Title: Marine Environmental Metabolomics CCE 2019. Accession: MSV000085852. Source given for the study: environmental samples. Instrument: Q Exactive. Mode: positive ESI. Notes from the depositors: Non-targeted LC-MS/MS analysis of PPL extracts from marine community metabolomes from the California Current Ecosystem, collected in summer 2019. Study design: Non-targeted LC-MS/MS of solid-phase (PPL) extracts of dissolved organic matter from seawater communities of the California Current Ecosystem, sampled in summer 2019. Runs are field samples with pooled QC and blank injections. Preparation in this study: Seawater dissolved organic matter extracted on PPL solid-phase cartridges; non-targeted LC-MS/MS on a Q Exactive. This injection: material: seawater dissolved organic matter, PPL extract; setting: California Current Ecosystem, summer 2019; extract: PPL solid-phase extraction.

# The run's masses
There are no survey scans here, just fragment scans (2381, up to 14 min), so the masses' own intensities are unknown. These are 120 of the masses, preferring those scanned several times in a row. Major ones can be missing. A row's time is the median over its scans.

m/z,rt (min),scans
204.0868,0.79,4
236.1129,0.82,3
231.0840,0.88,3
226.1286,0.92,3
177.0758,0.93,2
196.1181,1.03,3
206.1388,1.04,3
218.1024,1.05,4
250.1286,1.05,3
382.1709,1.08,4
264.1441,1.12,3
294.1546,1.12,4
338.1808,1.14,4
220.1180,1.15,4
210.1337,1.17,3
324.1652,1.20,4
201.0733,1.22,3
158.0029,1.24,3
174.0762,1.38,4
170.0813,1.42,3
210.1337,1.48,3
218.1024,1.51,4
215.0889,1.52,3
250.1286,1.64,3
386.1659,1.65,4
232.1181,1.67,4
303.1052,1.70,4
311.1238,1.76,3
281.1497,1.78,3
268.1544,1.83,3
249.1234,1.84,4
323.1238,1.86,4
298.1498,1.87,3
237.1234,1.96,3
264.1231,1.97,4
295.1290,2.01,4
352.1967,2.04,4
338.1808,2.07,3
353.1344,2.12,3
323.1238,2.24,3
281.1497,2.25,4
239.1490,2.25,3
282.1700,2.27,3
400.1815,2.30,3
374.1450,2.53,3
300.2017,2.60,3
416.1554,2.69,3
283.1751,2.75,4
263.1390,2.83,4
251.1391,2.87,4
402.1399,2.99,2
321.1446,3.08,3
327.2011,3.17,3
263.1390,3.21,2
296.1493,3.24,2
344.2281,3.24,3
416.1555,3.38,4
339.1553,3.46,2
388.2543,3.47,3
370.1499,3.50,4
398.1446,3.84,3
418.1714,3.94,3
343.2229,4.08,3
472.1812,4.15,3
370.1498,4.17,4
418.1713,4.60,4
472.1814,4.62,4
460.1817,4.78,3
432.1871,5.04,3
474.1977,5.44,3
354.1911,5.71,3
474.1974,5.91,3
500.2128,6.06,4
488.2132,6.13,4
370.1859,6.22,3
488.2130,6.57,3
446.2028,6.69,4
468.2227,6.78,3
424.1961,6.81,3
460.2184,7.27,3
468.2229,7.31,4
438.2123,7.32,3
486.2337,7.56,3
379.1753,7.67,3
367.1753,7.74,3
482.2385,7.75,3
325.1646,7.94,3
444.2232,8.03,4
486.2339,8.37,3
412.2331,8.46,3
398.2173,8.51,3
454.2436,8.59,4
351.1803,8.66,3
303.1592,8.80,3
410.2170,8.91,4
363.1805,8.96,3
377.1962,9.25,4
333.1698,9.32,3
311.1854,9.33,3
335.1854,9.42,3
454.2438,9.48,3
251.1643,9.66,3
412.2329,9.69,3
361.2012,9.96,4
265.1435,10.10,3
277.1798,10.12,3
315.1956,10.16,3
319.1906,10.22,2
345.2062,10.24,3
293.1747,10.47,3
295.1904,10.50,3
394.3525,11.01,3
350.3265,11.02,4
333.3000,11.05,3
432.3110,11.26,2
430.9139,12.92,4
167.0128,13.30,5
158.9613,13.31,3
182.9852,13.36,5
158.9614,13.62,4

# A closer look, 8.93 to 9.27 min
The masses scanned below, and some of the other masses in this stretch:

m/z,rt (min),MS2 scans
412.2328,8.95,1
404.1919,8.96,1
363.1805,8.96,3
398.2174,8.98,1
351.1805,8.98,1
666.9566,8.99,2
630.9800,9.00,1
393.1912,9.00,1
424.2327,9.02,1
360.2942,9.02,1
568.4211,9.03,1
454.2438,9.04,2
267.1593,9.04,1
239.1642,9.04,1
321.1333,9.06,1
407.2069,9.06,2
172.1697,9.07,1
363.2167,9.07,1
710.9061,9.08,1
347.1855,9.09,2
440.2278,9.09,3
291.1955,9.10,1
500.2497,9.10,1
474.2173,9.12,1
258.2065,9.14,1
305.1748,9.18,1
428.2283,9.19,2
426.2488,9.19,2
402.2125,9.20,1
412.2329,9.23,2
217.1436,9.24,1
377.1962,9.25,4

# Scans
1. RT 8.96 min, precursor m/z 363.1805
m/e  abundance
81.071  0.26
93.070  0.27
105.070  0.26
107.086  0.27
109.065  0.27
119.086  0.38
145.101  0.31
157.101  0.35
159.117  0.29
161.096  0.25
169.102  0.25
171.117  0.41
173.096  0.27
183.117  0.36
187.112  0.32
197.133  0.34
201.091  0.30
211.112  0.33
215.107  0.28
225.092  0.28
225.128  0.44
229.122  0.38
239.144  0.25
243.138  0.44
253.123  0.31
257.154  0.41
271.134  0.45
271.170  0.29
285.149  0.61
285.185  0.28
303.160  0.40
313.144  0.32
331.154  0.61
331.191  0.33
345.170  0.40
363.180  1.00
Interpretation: C20H27O6+; most likely C20H26O6 as [M+H]+. No structure assigned. Estimated probability 0.81.
Peak assignments: 81.071 C6H9+; 93.070 C7H9+; 105.070 C8H9+; 107.086 C8H11+; 109.065 C7H9O+; 119.086 C9H11+; 145.101 C11H13+; 157.101 C12H13+; 159.117 C12H15+; 161.096 C11H13O+; 169.102 C13H13+ loss of C7H14O6; 171.117 C13H15+ loss of C7H12O6; 173.096 C12H13O+ loss of C8H14O5; 183.117 C14H15+ loss of C6H12O6; 187.112 C13H15O+ loss of C7H12O5; 197.133 C15H17+ loss of C5H10O6; 201.091 C13H13O2+ loss of C7H14O4; 211.112 C15H15O+ loss of C5H12O5; 215.107 C14H15O2+ loss of C6H12O4; 225.128 C16H17O+ loss of C4H10O5; 229.122 C15H17O2+ loss of C5H10O4; 239.144 C17H19O+ loss of C3H8O5; 243.138 C16H19O2+ loss of C4H8O4; 253.123 C17H17O2+; 257.154 C17H21O2+ loss of C3H6O4; 271.134 C17H19O3+ loss of C3H8O3; 271.170 C18H23O2+ loss of C2H4O4; 285.149 C18H21O3+ loss of C2H6O3; 303.160 C18H23O4+ loss of C2H4O2; 313.144 C19H21O4+; 345.170 C20H25O5+ loss of H2O; 363.180 precursor

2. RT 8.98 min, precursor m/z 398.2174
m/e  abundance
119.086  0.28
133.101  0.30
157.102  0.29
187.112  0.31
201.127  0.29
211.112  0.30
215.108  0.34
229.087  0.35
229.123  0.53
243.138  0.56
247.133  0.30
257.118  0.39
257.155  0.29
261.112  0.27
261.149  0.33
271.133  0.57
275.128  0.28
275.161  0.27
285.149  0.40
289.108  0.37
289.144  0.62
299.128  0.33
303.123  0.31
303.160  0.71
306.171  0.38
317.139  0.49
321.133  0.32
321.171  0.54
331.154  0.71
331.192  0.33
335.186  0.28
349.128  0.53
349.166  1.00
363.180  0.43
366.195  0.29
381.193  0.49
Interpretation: Ion formula C20H32NO7+; adduct and structure open. Estimated probability 1.00.
Peak assignments: 119.086 C9H11+; 133.101 C10H13+; 157.102 C12H13+; 187.112 C13H15O+; 201.127 C14H17O+ loss of C6H15NO6; 211.112 C15H15O+; 215.108 C14H15O2+; 247.133 C15H19O3+ loss of C5H13NO4; 257.155 C17H21O2+; 261.149 C16H21O3+ loss of C4H11NO4; 271.133 C17H19O3+; 285.149 C18H21O3+; 289.144 C17H21O4+; 299.128 C18H19O4+; 303.123 C17H19O5+; 303.160 C18H23O4+; 306.171 C17H24NO4+ loss of C3H8O3; 317.139 C18H21O5+; 321.133 C17H21O6+; 321.171 C18H25O5+ loss of C2H7NO2; 331.154 C19H23O5+; 335.186 C19H27O5+ loss of CH5NO2; 349.166 C19H25O6+; 363.180 C20H27O6+ loss of H2O + NH3

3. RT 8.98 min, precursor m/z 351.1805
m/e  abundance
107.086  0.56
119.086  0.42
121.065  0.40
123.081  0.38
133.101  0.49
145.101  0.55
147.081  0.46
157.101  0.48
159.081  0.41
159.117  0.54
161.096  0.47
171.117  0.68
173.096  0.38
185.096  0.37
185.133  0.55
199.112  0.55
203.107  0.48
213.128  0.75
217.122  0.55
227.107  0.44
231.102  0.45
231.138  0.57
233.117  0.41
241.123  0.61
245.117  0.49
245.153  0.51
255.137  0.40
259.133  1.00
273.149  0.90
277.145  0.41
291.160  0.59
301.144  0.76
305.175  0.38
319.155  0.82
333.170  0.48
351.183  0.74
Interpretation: C19H27O6+; most likely C19H26O6 as [M+H]+. No structure assigned. Estimated probability 0.85.
Peak assignments: 107.086 C8H11+; 119.086 C9H11+; 121.065 C8H9O+; 123.081 C8H11O+; 133.101 C10H13+; 145.101 C11H13+; 147.081 C10H11O+; 157.101 C12H13+ loss of C7H14O6; 159.081 C11H11O+ loss of C8H16O5; 159.117 C12H15+ loss of C7H12O6; 161.096 C11H13O+ loss of C8H14O5; 171.117 C13H15+ loss of C6H12O6; 173.096 C12H13O+ loss of C7H14O5; 185.096 C13H13O+ loss of C6H14O5; 185.133 C14H17+ loss of C5H10O6; 199.112 C14H15O+ loss of C5H12O5; 203.107 C13H15O2+ loss of C6H12O4; 213.128 C15H17O+ loss of C4H10O5; 217.122 C14H17O2+ loss of C5H10O4; 231.102 C14H15O3+ loss of C5H12O3; 231.138 C15H19O2+ loss of C4H8O4; 241.123 C16H17O2+; 245.117 C15H17O3+ loss of C4H10O3; 245.153 C16H21O2+ loss of C3H6O4; 259.133 C16H19O3+ loss of C3H8O3; 273.149 C17H21O3+ loss of C2H6O3; 277.145 C16H21O4+ loss of C3H6O2; 291.160 C17H23O4+ loss of C2H4O2; 301.144 C18H21O4+; 305.175 C18H25O4+ loss of CH2O2; 319.155 C18H23O5+ loss of CH4O; 333.170 C19H25O5+ loss of H2O; 351.183 precursor

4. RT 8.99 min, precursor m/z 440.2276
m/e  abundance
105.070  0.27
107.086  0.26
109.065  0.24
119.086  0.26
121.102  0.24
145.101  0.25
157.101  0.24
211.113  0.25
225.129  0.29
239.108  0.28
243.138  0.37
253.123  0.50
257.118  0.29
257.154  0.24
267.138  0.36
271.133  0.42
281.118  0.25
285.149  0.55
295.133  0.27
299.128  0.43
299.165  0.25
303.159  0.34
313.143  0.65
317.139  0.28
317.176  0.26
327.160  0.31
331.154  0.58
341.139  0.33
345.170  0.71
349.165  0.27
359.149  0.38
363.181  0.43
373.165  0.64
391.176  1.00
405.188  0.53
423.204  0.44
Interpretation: C22H34NO8+; most likely C22H30O8 as [M+NH4]+. No structure assigned. Estimated probability 0.97.
Peak assignments: 105.070 C8H9+; 107.086 C8H11+; 109.065 C7H9O+; 119.086 C9H11+; 121.102 C9H13+; 145.101 C11H13+; 157.101 C12H13+; 211.113 C15H15O+; 225.129 C16H17O+; 239.108 C16H15O2+; 243.138 C16H19O2+ loss of C6H15NO6; 257.154 C17H21O2+ loss of C5H13NO6; 295.133 C19H19O3+; 299.165 C19H23O3+; 303.159 C18H23O4+ loss of C4H11NO4; 313.143 C19H21O4+; 317.176 C19H25O4+ loss of C3H9NO4; 327.160 C20H23O4+; 331.154 C19H23O5+; 341.139 C20H21O5+; 345.170 C20H25O5+; 363.181 C20H27O6+ loss of C2H7NO2; 373.165 C21H25O6+; 391.176 C21H27O7+

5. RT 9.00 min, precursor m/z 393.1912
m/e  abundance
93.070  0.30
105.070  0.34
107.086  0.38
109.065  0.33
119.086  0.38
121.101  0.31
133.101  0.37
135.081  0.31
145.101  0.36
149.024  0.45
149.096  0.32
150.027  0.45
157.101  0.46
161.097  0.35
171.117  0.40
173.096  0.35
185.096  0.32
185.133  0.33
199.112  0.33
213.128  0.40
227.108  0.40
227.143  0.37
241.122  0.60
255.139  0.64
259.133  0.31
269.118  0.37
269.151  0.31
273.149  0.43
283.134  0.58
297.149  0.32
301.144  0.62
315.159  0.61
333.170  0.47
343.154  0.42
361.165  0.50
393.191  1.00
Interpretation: Ion formula C21H29O7+; adduct and structure open. Estimated probability 1.00.
Peak assignments: 93.070 C7H9+; 105.070 C8H9+; 107.086 C8H11+; 109.065 C7H9O+; 119.086 C9H11+; 121.101 C9H13+; 133.101 C10H13+; 135.081 C9H11O+; 145.101 C11H13+; 149.024 C8H5O3+; 149.096 C10H13O+; 157.101 C12H13+; 161.097 C11H13O+; 171.117 C13H15+; 173.096 C12H13O+; 185.096 C13H13O+; 185.133 C14H17+; 199.112 C14H15O+ loss of C7H14O6; 213.128 C15H17O+ loss of C6H12O6; 227.108 C15H15O2+ loss of C6H14O5; 227.143 C16H19O+ loss of C5H10O6; 255.139 C17H19O2+ loss of C4H10O5; 259.133 C16H19O3+ loss of C5H10O4; 273.149 C17H21O3+ loss of C4H8O4; 283.134 C18H19O3+; 297.149 C19H21O3+; 301.144 C18H21O4+ loss of C3H8O3; 315.159 C19H23O4+ loss of C2H6O3; 333.170 C19H25O5+ loss of C2H4O2; 361.165 C20H25O6+ loss of CH4O; 393.191 precursor

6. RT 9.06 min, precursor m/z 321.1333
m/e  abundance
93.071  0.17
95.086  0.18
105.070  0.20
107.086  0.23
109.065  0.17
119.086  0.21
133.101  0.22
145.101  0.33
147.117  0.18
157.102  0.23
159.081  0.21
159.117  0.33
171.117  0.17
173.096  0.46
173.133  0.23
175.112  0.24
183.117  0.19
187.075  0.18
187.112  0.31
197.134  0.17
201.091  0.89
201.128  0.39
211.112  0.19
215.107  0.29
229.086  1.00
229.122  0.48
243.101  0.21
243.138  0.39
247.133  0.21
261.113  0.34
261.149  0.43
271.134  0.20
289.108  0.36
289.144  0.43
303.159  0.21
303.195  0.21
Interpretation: C17H21O6+; most likely C17H20O6 as [M+H]+. No structure assigned. Estimated probability 0.85.
Peak assignments: 93.071 C7H9+; 95.086 C7H11+; 105.070 C8H9+; 107.086 C8H11+; 109.065 C7H9O+; 119.086 C9H11+; 133.101 C10H13+ loss of C7H8O6; 145.101 C11H13+ loss of C6H8O6; 147.117 C11H15+ loss of C6H6O6; 157.102 C12H13+ loss of C5H8O6; 159.081 C11H11O+ loss of C6H10O5; 159.117 C12H15+ loss of C5H6O6; 171.117 C13H15+ loss of C4H6O6; 173.096 C12H13O+ loss of C5H8O5; 173.133 C13H17+ loss of C4H4O6; 175.112 C12H15O+ loss of C5H6O5; 183.117 C14H15+ loss of C3H6O6; 187.075 C12H11O2+ loss of C5H10O4; 187.112 C13H15O+ loss of C4H6O5; 197.134 C15H17+ loss of C2H4O6; 201.091 C13H13O2+ loss of C4H8O4; 201.128 C14H17O+ loss of C3H4O5; 211.112 C15H15O+ loss of C2H6O5; 215.107 C14H15O2+ loss of C3H6O4; 229.086 C14H13O3+ loss of C3H8O3; 243.138 C16H19O2+ loss of CH2O4; 247.133 C15H19O3+ loss of C2H2O3; 261.113 C15H17O4+ loss of C2H4O2; 289.108 C16H17O5+ loss of CH4O

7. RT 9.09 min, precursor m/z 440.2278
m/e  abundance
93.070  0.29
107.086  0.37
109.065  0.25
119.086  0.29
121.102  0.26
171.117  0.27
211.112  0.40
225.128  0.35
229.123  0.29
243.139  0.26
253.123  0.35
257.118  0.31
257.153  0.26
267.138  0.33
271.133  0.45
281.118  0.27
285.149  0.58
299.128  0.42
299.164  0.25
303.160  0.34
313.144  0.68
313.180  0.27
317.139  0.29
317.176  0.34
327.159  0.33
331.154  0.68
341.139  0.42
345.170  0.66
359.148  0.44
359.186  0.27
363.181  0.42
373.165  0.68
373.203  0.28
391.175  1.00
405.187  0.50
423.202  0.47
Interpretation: C22H34NO8+; most likely C22H30O8 as [M+NH4]+. No structure assigned. Estimated probability 0.98.
Peak assignments: 93.070 C7H9+; 107.086 C8H11+; 109.065 C7H9O+; 119.086 C9H11+; 121.102 C9H13+; 171.117 C13H15+; 211.112 C15H15O+; 225.128 C16H17O+; 229.123 C15H17O2+; 243.139 C16H19O2+ loss of C6H15NO6; 299.164 C19H23O3+; 303.160 C18H23O4+ loss of C4H11NO4; 313.144 C19H21O4+; 313.180 C20H25O3+; 317.176 C19H25O4+ loss of C3H9NO4; 327.159 C20H23O4+; 331.154 C19H23O5+; 341.139 C20H21O5+; 345.170 C20H25O5+; 359.186 C21H27O5+; 363.181 C20H27O6+ loss of C2H7NO2; 373.165 C21H25O6+; 423.202 C22H31O8+ loss of NH3

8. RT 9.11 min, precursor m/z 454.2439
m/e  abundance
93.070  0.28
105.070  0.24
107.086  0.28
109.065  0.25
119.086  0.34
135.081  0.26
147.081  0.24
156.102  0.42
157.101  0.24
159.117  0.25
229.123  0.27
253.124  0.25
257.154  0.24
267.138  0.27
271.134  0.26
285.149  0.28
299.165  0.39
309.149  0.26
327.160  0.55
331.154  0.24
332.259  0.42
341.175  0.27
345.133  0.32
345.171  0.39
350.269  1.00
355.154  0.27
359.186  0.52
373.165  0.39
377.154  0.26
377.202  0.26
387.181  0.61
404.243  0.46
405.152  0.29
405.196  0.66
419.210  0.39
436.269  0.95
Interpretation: Ion formula C23H36NO8+; adduct and structure open. Estimated probability 0.99.
Peak assignments: 93.070 C7H9+; 105.070 C8H9+; 107.086 C8H11+; 109.065 C7H9O+; 119.086 C9H11+; 135.081 C9H11O+; 147.081 C10H11O+; 156.102 C8H14NO2+; 157.101 C12H13+; 159.117 C12H15+; 229.123 C15H17O2+; 257.154 C17H21O2+ loss of C6H15NO6; 309.149 C20H21O3+; 327.160 C20H23O4+; 332.259 C21H34NO2+ loss of C2H2O6; 341.175 C21H25O4+; 345.171 C20H25O5+; 359.186 C21H27O5+; 373.165 C21H25O6+; 387.181 C22H27O6+

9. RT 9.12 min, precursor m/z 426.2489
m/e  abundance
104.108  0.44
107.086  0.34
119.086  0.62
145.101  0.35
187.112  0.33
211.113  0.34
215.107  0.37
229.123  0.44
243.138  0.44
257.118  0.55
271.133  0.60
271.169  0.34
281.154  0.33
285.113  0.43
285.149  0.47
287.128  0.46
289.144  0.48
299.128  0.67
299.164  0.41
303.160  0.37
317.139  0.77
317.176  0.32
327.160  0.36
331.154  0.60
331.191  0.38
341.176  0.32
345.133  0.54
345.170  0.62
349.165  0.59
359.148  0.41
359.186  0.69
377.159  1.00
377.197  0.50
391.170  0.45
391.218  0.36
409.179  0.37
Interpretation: Ion formula C22H36NO7+; adduct and structure open.

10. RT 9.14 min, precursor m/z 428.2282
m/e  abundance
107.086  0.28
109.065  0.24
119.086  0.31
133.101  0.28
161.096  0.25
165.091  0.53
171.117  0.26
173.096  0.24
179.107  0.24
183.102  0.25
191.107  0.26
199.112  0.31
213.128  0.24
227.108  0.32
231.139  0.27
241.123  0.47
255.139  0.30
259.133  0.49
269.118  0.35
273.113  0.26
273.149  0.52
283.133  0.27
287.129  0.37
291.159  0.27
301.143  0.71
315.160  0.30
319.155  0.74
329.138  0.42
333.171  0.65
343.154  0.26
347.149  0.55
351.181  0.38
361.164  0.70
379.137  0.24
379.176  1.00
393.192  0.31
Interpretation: C21H34NO8+; most likely C21H30O8 as [M+NH4]+. No structure assigned. Estimated probability 0.93.
Peak assignments: 107.086 C8H11+; 109.065 C7H9O+; 119.086 C9H11+; 133.101 C10H13+; 161.096 C11H13O+; 165.091 C10H13O2+; 171.117 C13H15+; 173.096 C12H13O+; 179.107 C11H15O2+; 183.102 C10H15O3+; 191.107 C12H15O2+; 199.112 C14H15O+; 213.128 C15H17O+; 227.108 C15H15O2+; 231.139 C15H19O2+ loss of C6H15NO6; 283.133 C18H19O3+; 291.159 C17H23O4+ loss of C4H11NO4; 301.143 C18H21O4+; 315.160 C19H23O4+; 319.155 C18H23O5+; 333.171 C19H25O5+; 343.154 C20H23O5+; 347.149 C19H23O6+; 351.181 C19H27O6+ loss of C2H7NO2; 379.176 C20H27O7+; 393.192 C21H29O7+ loss of H2O + NH3

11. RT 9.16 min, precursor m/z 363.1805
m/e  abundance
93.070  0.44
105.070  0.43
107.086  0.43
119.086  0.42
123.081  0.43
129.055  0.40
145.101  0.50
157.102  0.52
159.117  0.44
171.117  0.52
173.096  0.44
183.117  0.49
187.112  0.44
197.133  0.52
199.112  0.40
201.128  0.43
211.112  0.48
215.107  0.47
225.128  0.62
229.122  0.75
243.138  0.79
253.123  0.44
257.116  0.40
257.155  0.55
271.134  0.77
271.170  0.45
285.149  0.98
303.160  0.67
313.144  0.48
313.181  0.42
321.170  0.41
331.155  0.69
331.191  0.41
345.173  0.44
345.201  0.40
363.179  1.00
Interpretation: Ion formula C20H27O6+; adduct and structure open. Estimated probability 1.00.
Peak assignments: 93.070 C7H9+; 105.070 C8H9+; 107.086 C8H11+; 119.086 C9H11+; 123.081 C8H11O+; 129.055 C6H9O3+; 145.101 C11H13+; 157.102 C12H13+; 159.117 C12H15+; 171.117 C13H15+ loss of C7H12O6; 173.096 C12H13O+ loss of C8H14O5; 183.117 C14H15+ loss of C6H12O6; 187.112 C13H15O+ loss of C7H12O5; 197.133 C15H17+ loss of C5H10O6; 199.112 C14H15O+ loss of C6H12O5; 201.128 C14H17O+ loss of C6H10O5; 211.112 C15H15O+ loss of C5H12O5; 215.107 C14H15O2+ loss of C6H12O4; 225.128 C16H17O+ loss of C4H10O5; 229.122 C15H17O2+ loss of C5H10O4; 243.138 C16H19O2+ loss of C4H8O4; 253.123 C17H17O2+; 257.155 C17H21O2+ loss of C3H6O4; 271.134 C17H19O3+ loss of C3H8O3; 271.170 C18H23O2+ loss of C2H4O4; 285.149 C18H21O3+ loss of C2H6O3; 303.160 C18H23O4+ loss of C2H4O2; 313.144 C19H21O4+; 331.155 C19H23O5+ loss of CH4O; 363.179 precursor

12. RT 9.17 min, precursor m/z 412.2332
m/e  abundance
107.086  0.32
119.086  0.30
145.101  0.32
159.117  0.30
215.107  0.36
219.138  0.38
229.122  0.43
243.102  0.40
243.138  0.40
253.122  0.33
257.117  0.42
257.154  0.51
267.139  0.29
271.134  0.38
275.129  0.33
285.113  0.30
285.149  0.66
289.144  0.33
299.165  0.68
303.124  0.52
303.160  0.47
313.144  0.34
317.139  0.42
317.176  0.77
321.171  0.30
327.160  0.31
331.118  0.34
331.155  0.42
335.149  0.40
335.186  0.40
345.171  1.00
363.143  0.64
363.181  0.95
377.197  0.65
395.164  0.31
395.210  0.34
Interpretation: Ion formula probably C21H34NO7+. Estimated probability 0.88.
Peak assignments: 107.086 C8H11+; 119.086 C9H11+; 145.101 C11H13+; 159.117 C12H15+; 215.107 C14H15O2+; 219.138 C14H19O2+ loss of C7H15NO5; 267.139 C18H19O2+; 285.149 C18H21O3+; 299.165 C19H23O3+; 303.160 C18H23O4+; 313.144 C19H21O4+; 317.139 C18H21O5+; 317.176 C19H25O4+; 321.171 C18H25O5+ loss of C3H9NO2; 327.160 C20H23O4+; 331.155 C19H23O5+; 335.149 C18H23O6+; 335.186 C19H27O5+ loss of C2H7NO2; 345.171 C20H25O5+; 363.181 C20H27O6+; 377.197 C21H29O6+ loss of H2O + NH3

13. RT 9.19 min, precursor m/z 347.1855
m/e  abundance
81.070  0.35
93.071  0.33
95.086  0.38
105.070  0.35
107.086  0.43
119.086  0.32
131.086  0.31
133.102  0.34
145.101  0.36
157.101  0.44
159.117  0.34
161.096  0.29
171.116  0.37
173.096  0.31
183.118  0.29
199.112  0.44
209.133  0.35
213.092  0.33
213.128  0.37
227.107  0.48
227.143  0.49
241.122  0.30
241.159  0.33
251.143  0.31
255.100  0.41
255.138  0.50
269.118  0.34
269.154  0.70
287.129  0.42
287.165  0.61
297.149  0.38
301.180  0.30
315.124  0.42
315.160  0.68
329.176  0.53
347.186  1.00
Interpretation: Ion formula C20H27O5+; adduct and structure open. Estimated probability 1.00.
Peak assignments: 81.070 C6H9+; 93.071 C7H9+; 95.086 C7H11+; 105.070 C8H9+; 107.086 C8H11+; 119.086 C9H11+; 131.086 C10H11+; 133.102 C10H13+; 145.101 C11H13+; 157.101 C12H13+ loss of C8H14O5; 159.117 C12H15+ loss of C8H12O5; 161.096 C11H13O+ loss of C9H14O4; 171.116 C13H15+ loss of C7H12O5; 173.096 C12H13O+ loss of C8H14O4; 183.118 C14H15+ loss of C6H12O5; 199.112 C14H15O+ loss of C6H12O4; 209.133 C16H17+ loss of C4H10O5; 213.092 C14H13O2+ loss of C6H14O3; 213.128 C15H17O+ loss of C5H10O4; 227.107 C15H15O2+ loss of C5H12O3; 227.143 C16H19O+ loss of C4H8O4; 241.122 C16H17O2+ loss of C4H10O3; 241.159 C17H21O+ loss of C3H6O4; 251.143 C18H19O+; 255.138 C17H19O2+ loss of C3H8O3; 269.118 C17H17O3+; 269.154 C18H21O2+ loss of C2H6O3; 287.129 C17H19O4+ loss of C3H8O; 287.165 C18H23O3+ loss of C2H4O2; 297.149 C19H21O3+; 301.180 C19H25O3+ loss of CH2O2; 315.160 C19H23O4+ loss of CH4O; 329.176 C20H25O4+ loss of H2O; 347.186 precursor

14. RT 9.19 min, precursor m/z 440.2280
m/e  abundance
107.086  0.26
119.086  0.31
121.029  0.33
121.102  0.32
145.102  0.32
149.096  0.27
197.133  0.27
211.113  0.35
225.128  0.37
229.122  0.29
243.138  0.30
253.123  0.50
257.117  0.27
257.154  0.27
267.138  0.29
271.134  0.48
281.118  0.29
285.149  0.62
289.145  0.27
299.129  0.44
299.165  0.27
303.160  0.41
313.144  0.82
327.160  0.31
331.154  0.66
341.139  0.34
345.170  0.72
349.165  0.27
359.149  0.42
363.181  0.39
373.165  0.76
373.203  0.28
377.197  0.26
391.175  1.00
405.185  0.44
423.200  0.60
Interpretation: C22H34NO8+; most likely C22H30O8 as [M+NH4]+. No structure assigned. Estimated probability 0.96.
Peak assignments: 107.086 C8H11+; 119.086 C9H11+; 121.029 C7H5O2+; 121.102 C9H13+; 145.102 C11H13+; 149.096 C10H13O+; 197.133 C15H17+; 211.113 C15H15O+; 225.128 C16H17O+; 229.122 C15H17O2+; 243.138 C16H19O2+ loss of C6H15NO6; 257.154 C17H21O2+ loss of C5H13NO6; 289.145 C17H21O4+ loss of C5H13NO4; 299.165 C19H23O3+; 303.160 C18H23O4+ loss of C4H11NO4; 313.144 C19H21O4+; 327.160 C20H23O4+; 331.154 C19H23O5+; 341.139 C20H21O5+; 345.170 C20H25O5+; 349.165 C19H25O6+ loss of C3H9NO2; 359.149 C20H23O6+; 363.181 C20H27O6+ loss of C2H7NO2; 373.165 C21H25O6+; 377.197 C21H29O6+ loss of CH5NO2

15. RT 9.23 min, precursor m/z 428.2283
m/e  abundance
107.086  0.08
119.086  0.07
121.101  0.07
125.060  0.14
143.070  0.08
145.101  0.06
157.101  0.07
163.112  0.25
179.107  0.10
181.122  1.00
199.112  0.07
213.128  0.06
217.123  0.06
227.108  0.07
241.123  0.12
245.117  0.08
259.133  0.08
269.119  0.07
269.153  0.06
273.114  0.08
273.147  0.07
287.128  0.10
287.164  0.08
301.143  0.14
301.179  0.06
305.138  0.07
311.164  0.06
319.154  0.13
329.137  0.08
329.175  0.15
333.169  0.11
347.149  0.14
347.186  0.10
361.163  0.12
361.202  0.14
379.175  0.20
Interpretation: Ion formula probably C21H34NO8+. Estimated probability 0.76.
Peak assignments: 107.086 C8H11+; 119.086 C9H11+; 121.101 C9H13+; 125.060 C7H9O2+; 143.070 C7H11O3+; 145.101 C11H13+; 157.101 C12H13+; 163.112 C11H15O+; 179.107 C11H15O2+; 181.122 C11H17O2+; 199.112 C14H15O+; 213.128 C15H17O+; 217.123 C14H17O2+; 227.108 C15H15O2+; 287.164 C18H23O3+; 329.175 C20H25O4+; 347.186 C20H27O5+

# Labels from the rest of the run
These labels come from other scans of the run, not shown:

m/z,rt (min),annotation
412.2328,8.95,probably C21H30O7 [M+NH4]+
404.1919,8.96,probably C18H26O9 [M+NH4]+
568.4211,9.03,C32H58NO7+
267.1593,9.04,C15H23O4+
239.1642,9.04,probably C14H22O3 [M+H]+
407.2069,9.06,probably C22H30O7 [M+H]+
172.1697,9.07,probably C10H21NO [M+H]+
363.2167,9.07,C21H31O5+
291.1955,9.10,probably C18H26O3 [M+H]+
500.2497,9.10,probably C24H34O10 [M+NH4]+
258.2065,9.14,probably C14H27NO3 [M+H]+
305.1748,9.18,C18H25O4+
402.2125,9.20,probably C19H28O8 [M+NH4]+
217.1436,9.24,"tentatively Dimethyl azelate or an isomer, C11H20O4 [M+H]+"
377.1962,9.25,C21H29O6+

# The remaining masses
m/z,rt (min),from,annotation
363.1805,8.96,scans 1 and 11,probably C20H26O6 [M+H]+
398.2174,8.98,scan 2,C20H32NO7+
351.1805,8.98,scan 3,probably C19H26O6 [M+H]+
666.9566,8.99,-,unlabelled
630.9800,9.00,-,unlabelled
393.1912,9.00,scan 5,C21H29O7+
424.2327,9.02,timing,probably [M+NH4]+ of the molecule that gives 407.2069 (C22H30O7)
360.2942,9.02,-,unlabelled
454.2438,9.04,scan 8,C23H36NO8+
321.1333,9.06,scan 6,probably C17H20O6 [M+H]+
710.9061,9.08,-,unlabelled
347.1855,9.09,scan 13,C20H27O5+
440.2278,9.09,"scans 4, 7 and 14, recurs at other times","probably C22H30O8 [M+NH4]+ (perhaps background, or a peak's tail)"
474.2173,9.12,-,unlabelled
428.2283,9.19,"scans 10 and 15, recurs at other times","probably C21H30O8 [M+NH4]+ (perhaps background, or a peak's tail)"
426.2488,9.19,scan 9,probably C22H36NO7+
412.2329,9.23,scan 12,tentatively C21H34NO7+

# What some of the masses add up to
- At 9.06 min, 2 masses probably come from one molecule, C22H30O7: 407.2069 [M+H]+ and 424.2327 [M+NH4]+.